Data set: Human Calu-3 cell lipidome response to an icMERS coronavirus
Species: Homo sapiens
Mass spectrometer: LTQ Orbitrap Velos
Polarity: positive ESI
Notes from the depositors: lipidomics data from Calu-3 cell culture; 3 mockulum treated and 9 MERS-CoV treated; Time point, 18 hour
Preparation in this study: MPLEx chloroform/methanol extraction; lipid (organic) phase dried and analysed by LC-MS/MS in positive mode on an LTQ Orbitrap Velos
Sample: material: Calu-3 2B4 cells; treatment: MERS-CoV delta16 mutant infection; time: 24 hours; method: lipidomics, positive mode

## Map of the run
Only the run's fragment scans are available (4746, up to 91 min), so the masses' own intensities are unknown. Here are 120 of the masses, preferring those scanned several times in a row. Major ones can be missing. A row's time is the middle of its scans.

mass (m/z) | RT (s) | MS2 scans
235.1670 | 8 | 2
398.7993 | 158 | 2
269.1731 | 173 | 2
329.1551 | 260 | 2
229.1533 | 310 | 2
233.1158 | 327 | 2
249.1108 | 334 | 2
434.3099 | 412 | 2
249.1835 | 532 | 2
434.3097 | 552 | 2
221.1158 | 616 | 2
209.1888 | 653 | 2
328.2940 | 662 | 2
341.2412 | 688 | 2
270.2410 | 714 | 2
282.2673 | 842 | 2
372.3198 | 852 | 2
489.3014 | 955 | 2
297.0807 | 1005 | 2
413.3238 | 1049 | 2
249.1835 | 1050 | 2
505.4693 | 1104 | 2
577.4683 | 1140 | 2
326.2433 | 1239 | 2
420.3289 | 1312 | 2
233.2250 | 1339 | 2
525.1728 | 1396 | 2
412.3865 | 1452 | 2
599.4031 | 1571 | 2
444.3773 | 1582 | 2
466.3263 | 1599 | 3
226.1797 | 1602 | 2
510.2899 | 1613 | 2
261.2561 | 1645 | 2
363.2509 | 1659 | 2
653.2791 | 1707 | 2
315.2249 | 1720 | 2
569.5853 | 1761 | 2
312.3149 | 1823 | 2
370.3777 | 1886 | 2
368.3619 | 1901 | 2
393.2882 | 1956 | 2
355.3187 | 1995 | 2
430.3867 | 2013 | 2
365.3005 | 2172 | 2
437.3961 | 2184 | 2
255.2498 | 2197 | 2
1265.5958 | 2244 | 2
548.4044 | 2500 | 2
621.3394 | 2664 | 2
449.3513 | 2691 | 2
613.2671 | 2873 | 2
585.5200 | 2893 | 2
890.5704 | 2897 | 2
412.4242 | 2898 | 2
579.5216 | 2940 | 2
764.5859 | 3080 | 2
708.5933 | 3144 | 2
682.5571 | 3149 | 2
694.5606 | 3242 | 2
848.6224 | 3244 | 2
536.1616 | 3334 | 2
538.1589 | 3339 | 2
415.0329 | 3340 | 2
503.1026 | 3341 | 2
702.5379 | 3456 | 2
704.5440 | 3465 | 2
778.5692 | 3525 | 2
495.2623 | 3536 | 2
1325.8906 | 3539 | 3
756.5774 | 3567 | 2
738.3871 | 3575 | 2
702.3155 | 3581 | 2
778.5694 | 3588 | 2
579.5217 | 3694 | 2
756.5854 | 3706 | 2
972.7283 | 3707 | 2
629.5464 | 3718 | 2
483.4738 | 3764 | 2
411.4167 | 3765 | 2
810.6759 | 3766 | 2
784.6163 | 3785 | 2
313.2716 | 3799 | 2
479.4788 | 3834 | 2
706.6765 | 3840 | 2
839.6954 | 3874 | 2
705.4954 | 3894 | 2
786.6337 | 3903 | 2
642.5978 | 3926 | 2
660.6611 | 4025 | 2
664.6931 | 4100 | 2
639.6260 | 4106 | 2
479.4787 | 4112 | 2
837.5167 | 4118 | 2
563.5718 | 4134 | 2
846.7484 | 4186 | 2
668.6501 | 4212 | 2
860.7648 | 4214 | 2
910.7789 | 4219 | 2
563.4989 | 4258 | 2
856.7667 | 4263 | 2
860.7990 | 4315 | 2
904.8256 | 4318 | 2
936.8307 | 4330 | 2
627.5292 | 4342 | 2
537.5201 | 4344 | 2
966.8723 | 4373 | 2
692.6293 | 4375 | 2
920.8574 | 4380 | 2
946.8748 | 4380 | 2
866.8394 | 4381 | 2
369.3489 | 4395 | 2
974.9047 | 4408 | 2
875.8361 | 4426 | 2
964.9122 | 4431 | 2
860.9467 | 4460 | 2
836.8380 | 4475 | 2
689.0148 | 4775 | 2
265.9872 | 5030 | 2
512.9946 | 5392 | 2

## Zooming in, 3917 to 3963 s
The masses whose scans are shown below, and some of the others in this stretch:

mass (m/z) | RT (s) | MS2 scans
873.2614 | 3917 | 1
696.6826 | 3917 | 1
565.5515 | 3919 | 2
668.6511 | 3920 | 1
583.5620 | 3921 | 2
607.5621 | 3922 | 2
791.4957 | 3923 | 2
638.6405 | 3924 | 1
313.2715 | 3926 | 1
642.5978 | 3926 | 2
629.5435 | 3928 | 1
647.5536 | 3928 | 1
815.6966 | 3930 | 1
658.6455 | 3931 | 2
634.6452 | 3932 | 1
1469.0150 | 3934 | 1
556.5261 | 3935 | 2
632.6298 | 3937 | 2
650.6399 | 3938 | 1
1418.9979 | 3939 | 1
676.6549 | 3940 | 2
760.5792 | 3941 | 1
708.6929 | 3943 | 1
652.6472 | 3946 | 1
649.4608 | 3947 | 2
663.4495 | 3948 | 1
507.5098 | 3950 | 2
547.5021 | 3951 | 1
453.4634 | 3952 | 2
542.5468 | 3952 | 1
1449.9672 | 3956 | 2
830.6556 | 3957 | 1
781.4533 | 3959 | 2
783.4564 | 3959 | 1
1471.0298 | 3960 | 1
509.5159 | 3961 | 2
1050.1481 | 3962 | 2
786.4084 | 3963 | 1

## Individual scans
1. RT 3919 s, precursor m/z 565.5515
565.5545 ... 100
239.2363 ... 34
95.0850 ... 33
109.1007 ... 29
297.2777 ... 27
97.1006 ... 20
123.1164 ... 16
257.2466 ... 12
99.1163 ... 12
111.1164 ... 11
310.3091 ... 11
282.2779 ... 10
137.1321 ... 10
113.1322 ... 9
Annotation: Ion formula probably C37H73O3+. This ion alone may not settle the call.
Peak formulas, by exact mass:
565.5545 C37H73O3+ precursor
297.2777 C19H37O2+
257.2466 C16H33O2+
239.2363 C16H31O+
137.1321 C10H17+
123.1164 C9H15+
113.1322 C8H17+
111.1164 C8H15+
109.1007 C8H13+
99.1163 C7H15+
97.1006 C7H13+
95.0850 C7H11+

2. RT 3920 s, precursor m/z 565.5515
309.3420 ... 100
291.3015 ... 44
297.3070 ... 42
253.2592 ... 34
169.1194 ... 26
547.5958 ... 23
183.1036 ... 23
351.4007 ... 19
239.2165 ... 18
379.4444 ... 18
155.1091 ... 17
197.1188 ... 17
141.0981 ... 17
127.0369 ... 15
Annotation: Ion formula probably C37H73O3+. This ion alone may not settle the call. Much of the strong signal is not assigned to this ion.

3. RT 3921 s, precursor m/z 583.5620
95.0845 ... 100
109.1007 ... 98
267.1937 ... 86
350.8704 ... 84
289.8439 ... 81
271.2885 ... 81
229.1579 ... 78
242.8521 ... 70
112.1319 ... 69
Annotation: Ion formula probably C37H75O4+.

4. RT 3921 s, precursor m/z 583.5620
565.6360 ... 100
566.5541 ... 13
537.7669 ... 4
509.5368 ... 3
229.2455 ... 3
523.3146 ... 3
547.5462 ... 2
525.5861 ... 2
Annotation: Ion formula probably C37H75O4+. A better scan would help confirm this.

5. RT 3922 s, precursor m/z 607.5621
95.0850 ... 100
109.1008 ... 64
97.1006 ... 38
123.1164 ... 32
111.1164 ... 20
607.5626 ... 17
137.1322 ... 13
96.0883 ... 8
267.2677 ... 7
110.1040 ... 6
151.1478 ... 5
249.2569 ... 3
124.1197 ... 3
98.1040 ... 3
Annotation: Composition C39H75O4+; not identified further. Likely class: Glycerolipids.
Peak formulas, by exact mass:
607.5626 C39H75O4+ precursor
267.2677 C18H35O+
151.1478 C11H19+
137.1322 C10H17+
123.1164 C9H15+
111.1164 C8H15+
109.1008 C8H13+
97.1006 C7H13+
95.0850 C7H11+

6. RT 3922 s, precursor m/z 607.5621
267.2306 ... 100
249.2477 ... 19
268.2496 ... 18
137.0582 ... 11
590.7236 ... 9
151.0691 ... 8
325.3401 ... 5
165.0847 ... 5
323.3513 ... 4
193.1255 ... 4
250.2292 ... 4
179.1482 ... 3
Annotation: Composition C39H75O4+; not identified further. Likely class: Glycerolipids. A better scan would help confirm this.
Peak formulas, by exact mass:
267.2306 C17H31O2+

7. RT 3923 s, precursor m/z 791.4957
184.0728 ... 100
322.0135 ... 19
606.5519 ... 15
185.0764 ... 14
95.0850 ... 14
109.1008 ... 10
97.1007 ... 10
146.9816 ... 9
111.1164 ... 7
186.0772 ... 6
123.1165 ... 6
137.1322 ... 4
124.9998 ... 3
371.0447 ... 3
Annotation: Small ions: 123.1165 C9H15+, 111.1164 C8H15+, 109.1008 C8H13+, 97.1007 C7H13+, 95.0850 C7H11+.

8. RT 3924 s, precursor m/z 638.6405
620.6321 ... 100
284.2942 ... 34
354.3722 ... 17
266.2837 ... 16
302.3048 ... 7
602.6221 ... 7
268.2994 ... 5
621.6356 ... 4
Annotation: Probably Cer 41:0;O2, C41H83NO3, as [M+H]+.
Peak formulas, by exact mass:
620.6321 C41H82NO2+ (loss of H2O)
602.6221 C41H80NO+ (loss of 2 H2O)
354.3722 C23H48NO+
302.3048 C18H40NO2+
284.2942 C18H38NO+
268.2994 C18H38N+
266.2837 C18H36N+

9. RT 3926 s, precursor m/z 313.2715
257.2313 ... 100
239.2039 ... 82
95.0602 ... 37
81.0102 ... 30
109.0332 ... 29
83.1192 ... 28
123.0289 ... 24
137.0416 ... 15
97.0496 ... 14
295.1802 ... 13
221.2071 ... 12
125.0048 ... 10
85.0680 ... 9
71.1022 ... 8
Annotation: Ion formula probably C19H37O3+. A better scan would help confirm this. Much of the strong signal is not assigned to this ion.

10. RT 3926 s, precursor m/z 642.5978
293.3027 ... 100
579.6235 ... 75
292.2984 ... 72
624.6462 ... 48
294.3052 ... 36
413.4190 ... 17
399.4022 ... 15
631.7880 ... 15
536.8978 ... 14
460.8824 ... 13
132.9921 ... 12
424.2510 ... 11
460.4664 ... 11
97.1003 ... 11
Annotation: Ion formula probably C39H80NO5+. A better scan would help confirm this.

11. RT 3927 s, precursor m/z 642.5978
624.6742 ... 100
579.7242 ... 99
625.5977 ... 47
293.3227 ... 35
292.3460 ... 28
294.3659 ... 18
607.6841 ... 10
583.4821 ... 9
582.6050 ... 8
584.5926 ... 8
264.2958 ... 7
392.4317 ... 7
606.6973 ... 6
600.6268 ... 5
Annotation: Ion formula probably C39H80NO5+.

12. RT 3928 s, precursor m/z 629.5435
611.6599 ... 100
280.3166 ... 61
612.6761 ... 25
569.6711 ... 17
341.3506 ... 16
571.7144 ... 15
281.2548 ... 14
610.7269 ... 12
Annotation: Likely inorganic or metal-containing ion.

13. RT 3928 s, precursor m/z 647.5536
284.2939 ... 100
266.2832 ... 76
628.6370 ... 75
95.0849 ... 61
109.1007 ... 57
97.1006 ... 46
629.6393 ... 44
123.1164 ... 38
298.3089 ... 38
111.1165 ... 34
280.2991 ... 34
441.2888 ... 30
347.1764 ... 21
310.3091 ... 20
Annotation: C39H76NaO5+; most likely C39H76O5 as [M+Na]+. No structure assigned.

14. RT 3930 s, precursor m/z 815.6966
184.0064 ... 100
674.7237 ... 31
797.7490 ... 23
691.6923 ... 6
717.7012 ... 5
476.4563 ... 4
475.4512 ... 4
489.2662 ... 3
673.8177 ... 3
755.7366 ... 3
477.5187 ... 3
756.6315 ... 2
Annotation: Ion formula probably C47H96N2O6P+. A better scan would help confirm this.

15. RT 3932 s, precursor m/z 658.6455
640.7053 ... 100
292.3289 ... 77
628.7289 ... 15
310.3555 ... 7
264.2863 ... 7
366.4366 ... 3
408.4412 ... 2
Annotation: Composition C44H84NO2+; not identified further. A better scan would help confirm this. Much of the strong signal is not assigned to this ion.

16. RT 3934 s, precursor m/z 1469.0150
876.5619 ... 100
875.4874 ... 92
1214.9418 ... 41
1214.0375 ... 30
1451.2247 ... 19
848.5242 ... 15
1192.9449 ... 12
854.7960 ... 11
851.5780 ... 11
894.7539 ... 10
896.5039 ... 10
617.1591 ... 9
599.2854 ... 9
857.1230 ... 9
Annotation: Ion formula probably C81H148NO17P2+. A better scan would help confirm this.

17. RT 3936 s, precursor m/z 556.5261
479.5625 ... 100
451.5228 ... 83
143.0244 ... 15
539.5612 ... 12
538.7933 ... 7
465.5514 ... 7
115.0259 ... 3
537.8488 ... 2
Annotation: Ion formula probably C34H70NO4+. A better scan would help confirm this. Much of the strong signal is not assigned to this ion.

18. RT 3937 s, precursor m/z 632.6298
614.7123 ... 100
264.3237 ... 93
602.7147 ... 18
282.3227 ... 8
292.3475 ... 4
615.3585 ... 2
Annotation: Composition C42H82NO2+; not identified further. A better scan would help confirm this. Much of the strong signal is not assigned to this ion.

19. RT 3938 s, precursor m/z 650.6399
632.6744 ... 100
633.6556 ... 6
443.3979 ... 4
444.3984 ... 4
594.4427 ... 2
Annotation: Composition C42H84NO3+; not identified further. A better scan would help confirm this.

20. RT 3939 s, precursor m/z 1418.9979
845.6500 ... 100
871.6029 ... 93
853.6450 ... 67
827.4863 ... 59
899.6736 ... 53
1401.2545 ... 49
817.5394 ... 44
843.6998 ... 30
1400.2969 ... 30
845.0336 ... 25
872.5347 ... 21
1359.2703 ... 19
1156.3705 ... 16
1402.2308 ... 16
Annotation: Ion formula probably C77H146NO17P2+. Much of the strong signal is not assigned to this ion.

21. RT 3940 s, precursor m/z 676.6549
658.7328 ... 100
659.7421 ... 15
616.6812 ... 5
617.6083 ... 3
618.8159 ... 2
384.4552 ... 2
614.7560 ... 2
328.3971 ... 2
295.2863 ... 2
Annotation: Composition C44H86NO3+; not identified further. A better scan would help confirm this.

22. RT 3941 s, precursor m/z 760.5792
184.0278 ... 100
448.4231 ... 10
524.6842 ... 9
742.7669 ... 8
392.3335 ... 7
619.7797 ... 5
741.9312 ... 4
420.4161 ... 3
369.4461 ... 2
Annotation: Ion formula probably C42H83NO8P+. A better scan would help confirm this.
Peak formulas, by exact mass:
184.0278 C8H9O3P+•

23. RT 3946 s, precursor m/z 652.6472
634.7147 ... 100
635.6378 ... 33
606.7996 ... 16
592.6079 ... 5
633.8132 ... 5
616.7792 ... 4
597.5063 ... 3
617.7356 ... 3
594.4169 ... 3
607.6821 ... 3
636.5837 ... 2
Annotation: Likely inorganic or metal-containing ion.

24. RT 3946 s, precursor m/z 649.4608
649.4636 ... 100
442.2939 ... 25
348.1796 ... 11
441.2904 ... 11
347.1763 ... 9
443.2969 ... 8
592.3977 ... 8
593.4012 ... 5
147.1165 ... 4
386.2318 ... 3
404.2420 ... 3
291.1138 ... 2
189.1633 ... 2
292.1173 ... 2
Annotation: Precursor loses C4H8 to 593.4012. Small ions: 147.1165 C11H15+.

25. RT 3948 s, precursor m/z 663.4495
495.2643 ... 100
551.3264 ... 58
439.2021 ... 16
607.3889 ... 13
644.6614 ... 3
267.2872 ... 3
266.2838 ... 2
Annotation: Likely Tris(2,4-di-tert-butylphenyl)phosphate, CC(C)(C)c1ccc(OP(=O)(Oc2ccc(C(C)(C)C)cc2C(C)(C)C)Oc2ccc(C(C)(C)C)cc2C(C)(C)C)c(C(C)(C)C)c1 or a close isomer (C42H63O4P, [M+H]+). Likely class: Organic phosphoric acids and derivatives.
Peak formulas, by exact mass:
607.3889 C38H56O4P+ (loss of C4H8)
551.3264 C34H48O4P+ (loss of C8H16)
495.2643 C30H40O4P+ (loss of C12H24)
439.2021 C26H32O4P+
Ranked candidates for C42H63O4P [M+H]+:
Tris(2,4-di-tert-butylphenyl)phosphate, CC(C)(C)c1ccc(OP(=O)(Oc2ccc(C(C)(C)C)cc2C(C)(C)C)Oc2ccc(C(C)(C)C)cc2C(C)(C)C)c(C(C)(C)C)c1 (0.40)
tris(3,5-ditert-butylphenyl) phosphate, CC(C)(C)c1cc(OP(=O)(Oc2cc(C(C)(C)C)cc(C(C)(C)C)c2)Oc2cc(C(C)(C)C)cc(C(C)(C)C)c2)cc(C(C)(C)C)c1 (0.04)
something else (0.56)

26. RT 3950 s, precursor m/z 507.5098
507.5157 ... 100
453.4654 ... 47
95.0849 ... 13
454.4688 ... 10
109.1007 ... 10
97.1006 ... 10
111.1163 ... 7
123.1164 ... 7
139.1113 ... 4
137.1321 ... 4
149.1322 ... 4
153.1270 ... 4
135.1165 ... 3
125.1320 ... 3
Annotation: Formula candidates: C34H67O2+, score 0.88. Assuming C34H67O2+: peaks explained: 453.4654 C30H61O2+, 153.1270 C10H17O+, 149.1322 C11H17+, 139.1113 C9H15O+, 137.1321 C10H17+, 135.1165 C10H15+, 125.1320 C9H17+, 123.1164 C9H15+, 111.1163 C8H15+, 109.1007 C8H13+, 97.1006 C7H13+, 95.0849 C7H11+.

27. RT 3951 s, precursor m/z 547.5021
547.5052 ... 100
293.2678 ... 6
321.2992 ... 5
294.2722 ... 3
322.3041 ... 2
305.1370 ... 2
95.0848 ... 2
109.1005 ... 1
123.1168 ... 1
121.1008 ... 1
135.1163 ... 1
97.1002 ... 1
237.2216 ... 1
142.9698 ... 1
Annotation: Ion formula probably C34H68NaO3+. This ion alone may not settle the call.

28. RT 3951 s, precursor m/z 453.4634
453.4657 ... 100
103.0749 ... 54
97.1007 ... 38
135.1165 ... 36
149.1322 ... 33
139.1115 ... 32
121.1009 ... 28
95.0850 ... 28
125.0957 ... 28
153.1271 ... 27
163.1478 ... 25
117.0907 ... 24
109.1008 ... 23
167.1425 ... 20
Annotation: Ion formula probably C30H61O2+.
Peak formulas, by exact mass:
453.4657 C30H61O2+ precursor
167.1425 C11H19O+
163.1478 C12H19+
153.1271 C10H17O+
149.1322 C11H17+
139.1115 C9H15O+
135.1165 C10H15+
125.0957 C8H13O+
121.1009 C9H13+
117.0907 C6H13O2+
109.1008 C8H13+
103.0749 C5H11O2+
97.1007 C7H13+
95.0850 C7H11+

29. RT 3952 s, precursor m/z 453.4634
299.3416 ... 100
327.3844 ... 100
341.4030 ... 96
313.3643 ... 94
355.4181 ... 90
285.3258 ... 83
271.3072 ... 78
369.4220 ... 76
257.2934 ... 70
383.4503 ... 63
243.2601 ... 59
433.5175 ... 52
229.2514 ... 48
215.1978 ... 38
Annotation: Ion formula probably C30H61O2+. Much of the strong signal is not assigned to this ion.

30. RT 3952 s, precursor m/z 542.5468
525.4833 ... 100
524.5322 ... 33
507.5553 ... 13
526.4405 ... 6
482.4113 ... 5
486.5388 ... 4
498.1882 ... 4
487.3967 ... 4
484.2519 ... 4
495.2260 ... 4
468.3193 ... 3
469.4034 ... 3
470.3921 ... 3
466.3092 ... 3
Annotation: Ion formula probably C34H72NO3+. A better scan would help confirm this.

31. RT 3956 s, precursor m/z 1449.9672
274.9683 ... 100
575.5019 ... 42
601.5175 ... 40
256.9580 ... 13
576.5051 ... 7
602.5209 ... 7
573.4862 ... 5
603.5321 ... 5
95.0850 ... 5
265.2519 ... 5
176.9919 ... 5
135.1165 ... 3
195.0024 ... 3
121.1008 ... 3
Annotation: Ion formula probably C79H144NaO17P2+.
Peak formulas, by exact mass:
274.9683 C3H10NaO9P2+
265.2519 C18H33O+
256.9580 C3H8NaO8P2+
176.9919 C3H7NaO5P+
95.0850 C7H11+

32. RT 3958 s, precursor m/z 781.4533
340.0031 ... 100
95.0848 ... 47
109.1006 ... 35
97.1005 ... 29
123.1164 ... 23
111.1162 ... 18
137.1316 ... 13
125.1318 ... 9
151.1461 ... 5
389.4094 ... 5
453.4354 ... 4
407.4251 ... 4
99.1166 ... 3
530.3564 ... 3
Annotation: Small ions: 137.1316 C10H17+, 125.1318 C9H17+, 123.1164 C9H15+, 111.1162 C8H15+, 109.1006 C8H13+, 97.1005 C7H13+, 95.0848 C7H11+.

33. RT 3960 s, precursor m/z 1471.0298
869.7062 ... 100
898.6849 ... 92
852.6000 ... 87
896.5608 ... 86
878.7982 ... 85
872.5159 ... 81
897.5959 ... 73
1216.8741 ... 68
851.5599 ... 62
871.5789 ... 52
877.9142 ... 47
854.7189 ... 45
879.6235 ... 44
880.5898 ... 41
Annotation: Ion formula probably C81H150NO17P2+. Much of the strong signal is not assigned to this ion.

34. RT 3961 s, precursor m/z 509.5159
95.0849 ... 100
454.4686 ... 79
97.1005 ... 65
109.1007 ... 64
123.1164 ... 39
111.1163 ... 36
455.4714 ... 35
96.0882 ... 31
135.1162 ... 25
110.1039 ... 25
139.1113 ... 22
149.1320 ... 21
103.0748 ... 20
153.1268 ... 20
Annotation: Small ions: 153.1268 C10H17O+, 149.1320 C11H17+, 139.1113 C9H15O+, 135.1162 C10H15+, 123.1164 C9H15+, 111.1163 C8H15+, 109.1007 C8H13+, 97.1005 C7H13+, 95.0849 C7H11+.

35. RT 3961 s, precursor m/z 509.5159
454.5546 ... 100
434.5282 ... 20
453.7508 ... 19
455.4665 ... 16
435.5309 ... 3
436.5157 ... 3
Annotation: Likely inorganic or metal-containing ion. A better scan would help confirm this.

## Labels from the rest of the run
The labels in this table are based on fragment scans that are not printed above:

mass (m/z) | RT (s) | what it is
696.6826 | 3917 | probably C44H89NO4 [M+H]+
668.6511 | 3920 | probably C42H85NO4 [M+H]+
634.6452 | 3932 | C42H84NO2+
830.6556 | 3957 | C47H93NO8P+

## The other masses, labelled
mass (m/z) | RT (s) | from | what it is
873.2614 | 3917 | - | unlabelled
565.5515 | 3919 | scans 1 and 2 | tentatively C37H73O3+
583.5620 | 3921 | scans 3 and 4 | tentatively C37H75O4+
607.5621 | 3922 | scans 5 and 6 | C39H75O4+
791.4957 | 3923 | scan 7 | unlabelled
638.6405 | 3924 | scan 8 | likely Cer 41:0;O2, C41H83NO3 [M+H]+
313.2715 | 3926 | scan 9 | tentatively C19H37O3+ (the spectrum may be mixed)
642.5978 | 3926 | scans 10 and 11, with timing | probably [M+NH4]+ of the molecule that gives 647.5536 (C39H76O5)
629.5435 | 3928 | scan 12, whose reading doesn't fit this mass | unlabelled
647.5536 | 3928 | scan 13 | probably C39H76O5 [M+Na]+
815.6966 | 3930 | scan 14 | tentatively C47H96N2O6P+
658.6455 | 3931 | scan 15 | probably C44H84NO2+ (the spectrum may be mixed)
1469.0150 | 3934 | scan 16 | tentatively C81H148NO17P2+
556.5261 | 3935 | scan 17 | tentatively C34H70NO4+ (the spectrum may be mixed)
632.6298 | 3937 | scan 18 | probably C42H82NO2+ (the spectrum may be mixed)
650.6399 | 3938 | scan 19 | probably C42H84NO3+
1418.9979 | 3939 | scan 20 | tentatively C77H146NO17P2+ (the spectrum may be mixed)
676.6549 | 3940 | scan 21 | probably C44H86NO3+
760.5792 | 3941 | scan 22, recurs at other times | tentatively C42H83NO8P+ (perhaps background, or a peak's tail)
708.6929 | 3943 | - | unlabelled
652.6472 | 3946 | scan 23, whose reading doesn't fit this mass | unlabelled
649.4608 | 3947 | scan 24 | unlabelled
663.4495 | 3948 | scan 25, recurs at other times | likely Tris(2,4-di-tert-butylphenyl)phosphate or an isomer, C42H63O4P [M+H]+, usually a lab contaminant (perhaps background, or a peak's tail)
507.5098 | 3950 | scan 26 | unlabelled
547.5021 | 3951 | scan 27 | tentatively C34H68NaO3+
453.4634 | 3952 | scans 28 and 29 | tentatively C30H61O2+
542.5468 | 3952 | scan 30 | tentatively C34H72NO3+
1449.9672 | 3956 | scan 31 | tentatively C79H144NaO17P2+
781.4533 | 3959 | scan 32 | unlabelled
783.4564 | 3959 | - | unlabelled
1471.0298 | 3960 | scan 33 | tentatively C81H150NO17P2+ (the spectrum may be mixed)
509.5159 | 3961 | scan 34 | unlabelled
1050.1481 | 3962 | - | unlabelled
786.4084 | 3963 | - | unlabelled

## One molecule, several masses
- At 3928 s, 2 masses probably come from one molecule, C39H76O5: 647.5536 [M+Na]+ and 642.5978 [M+NH4]+.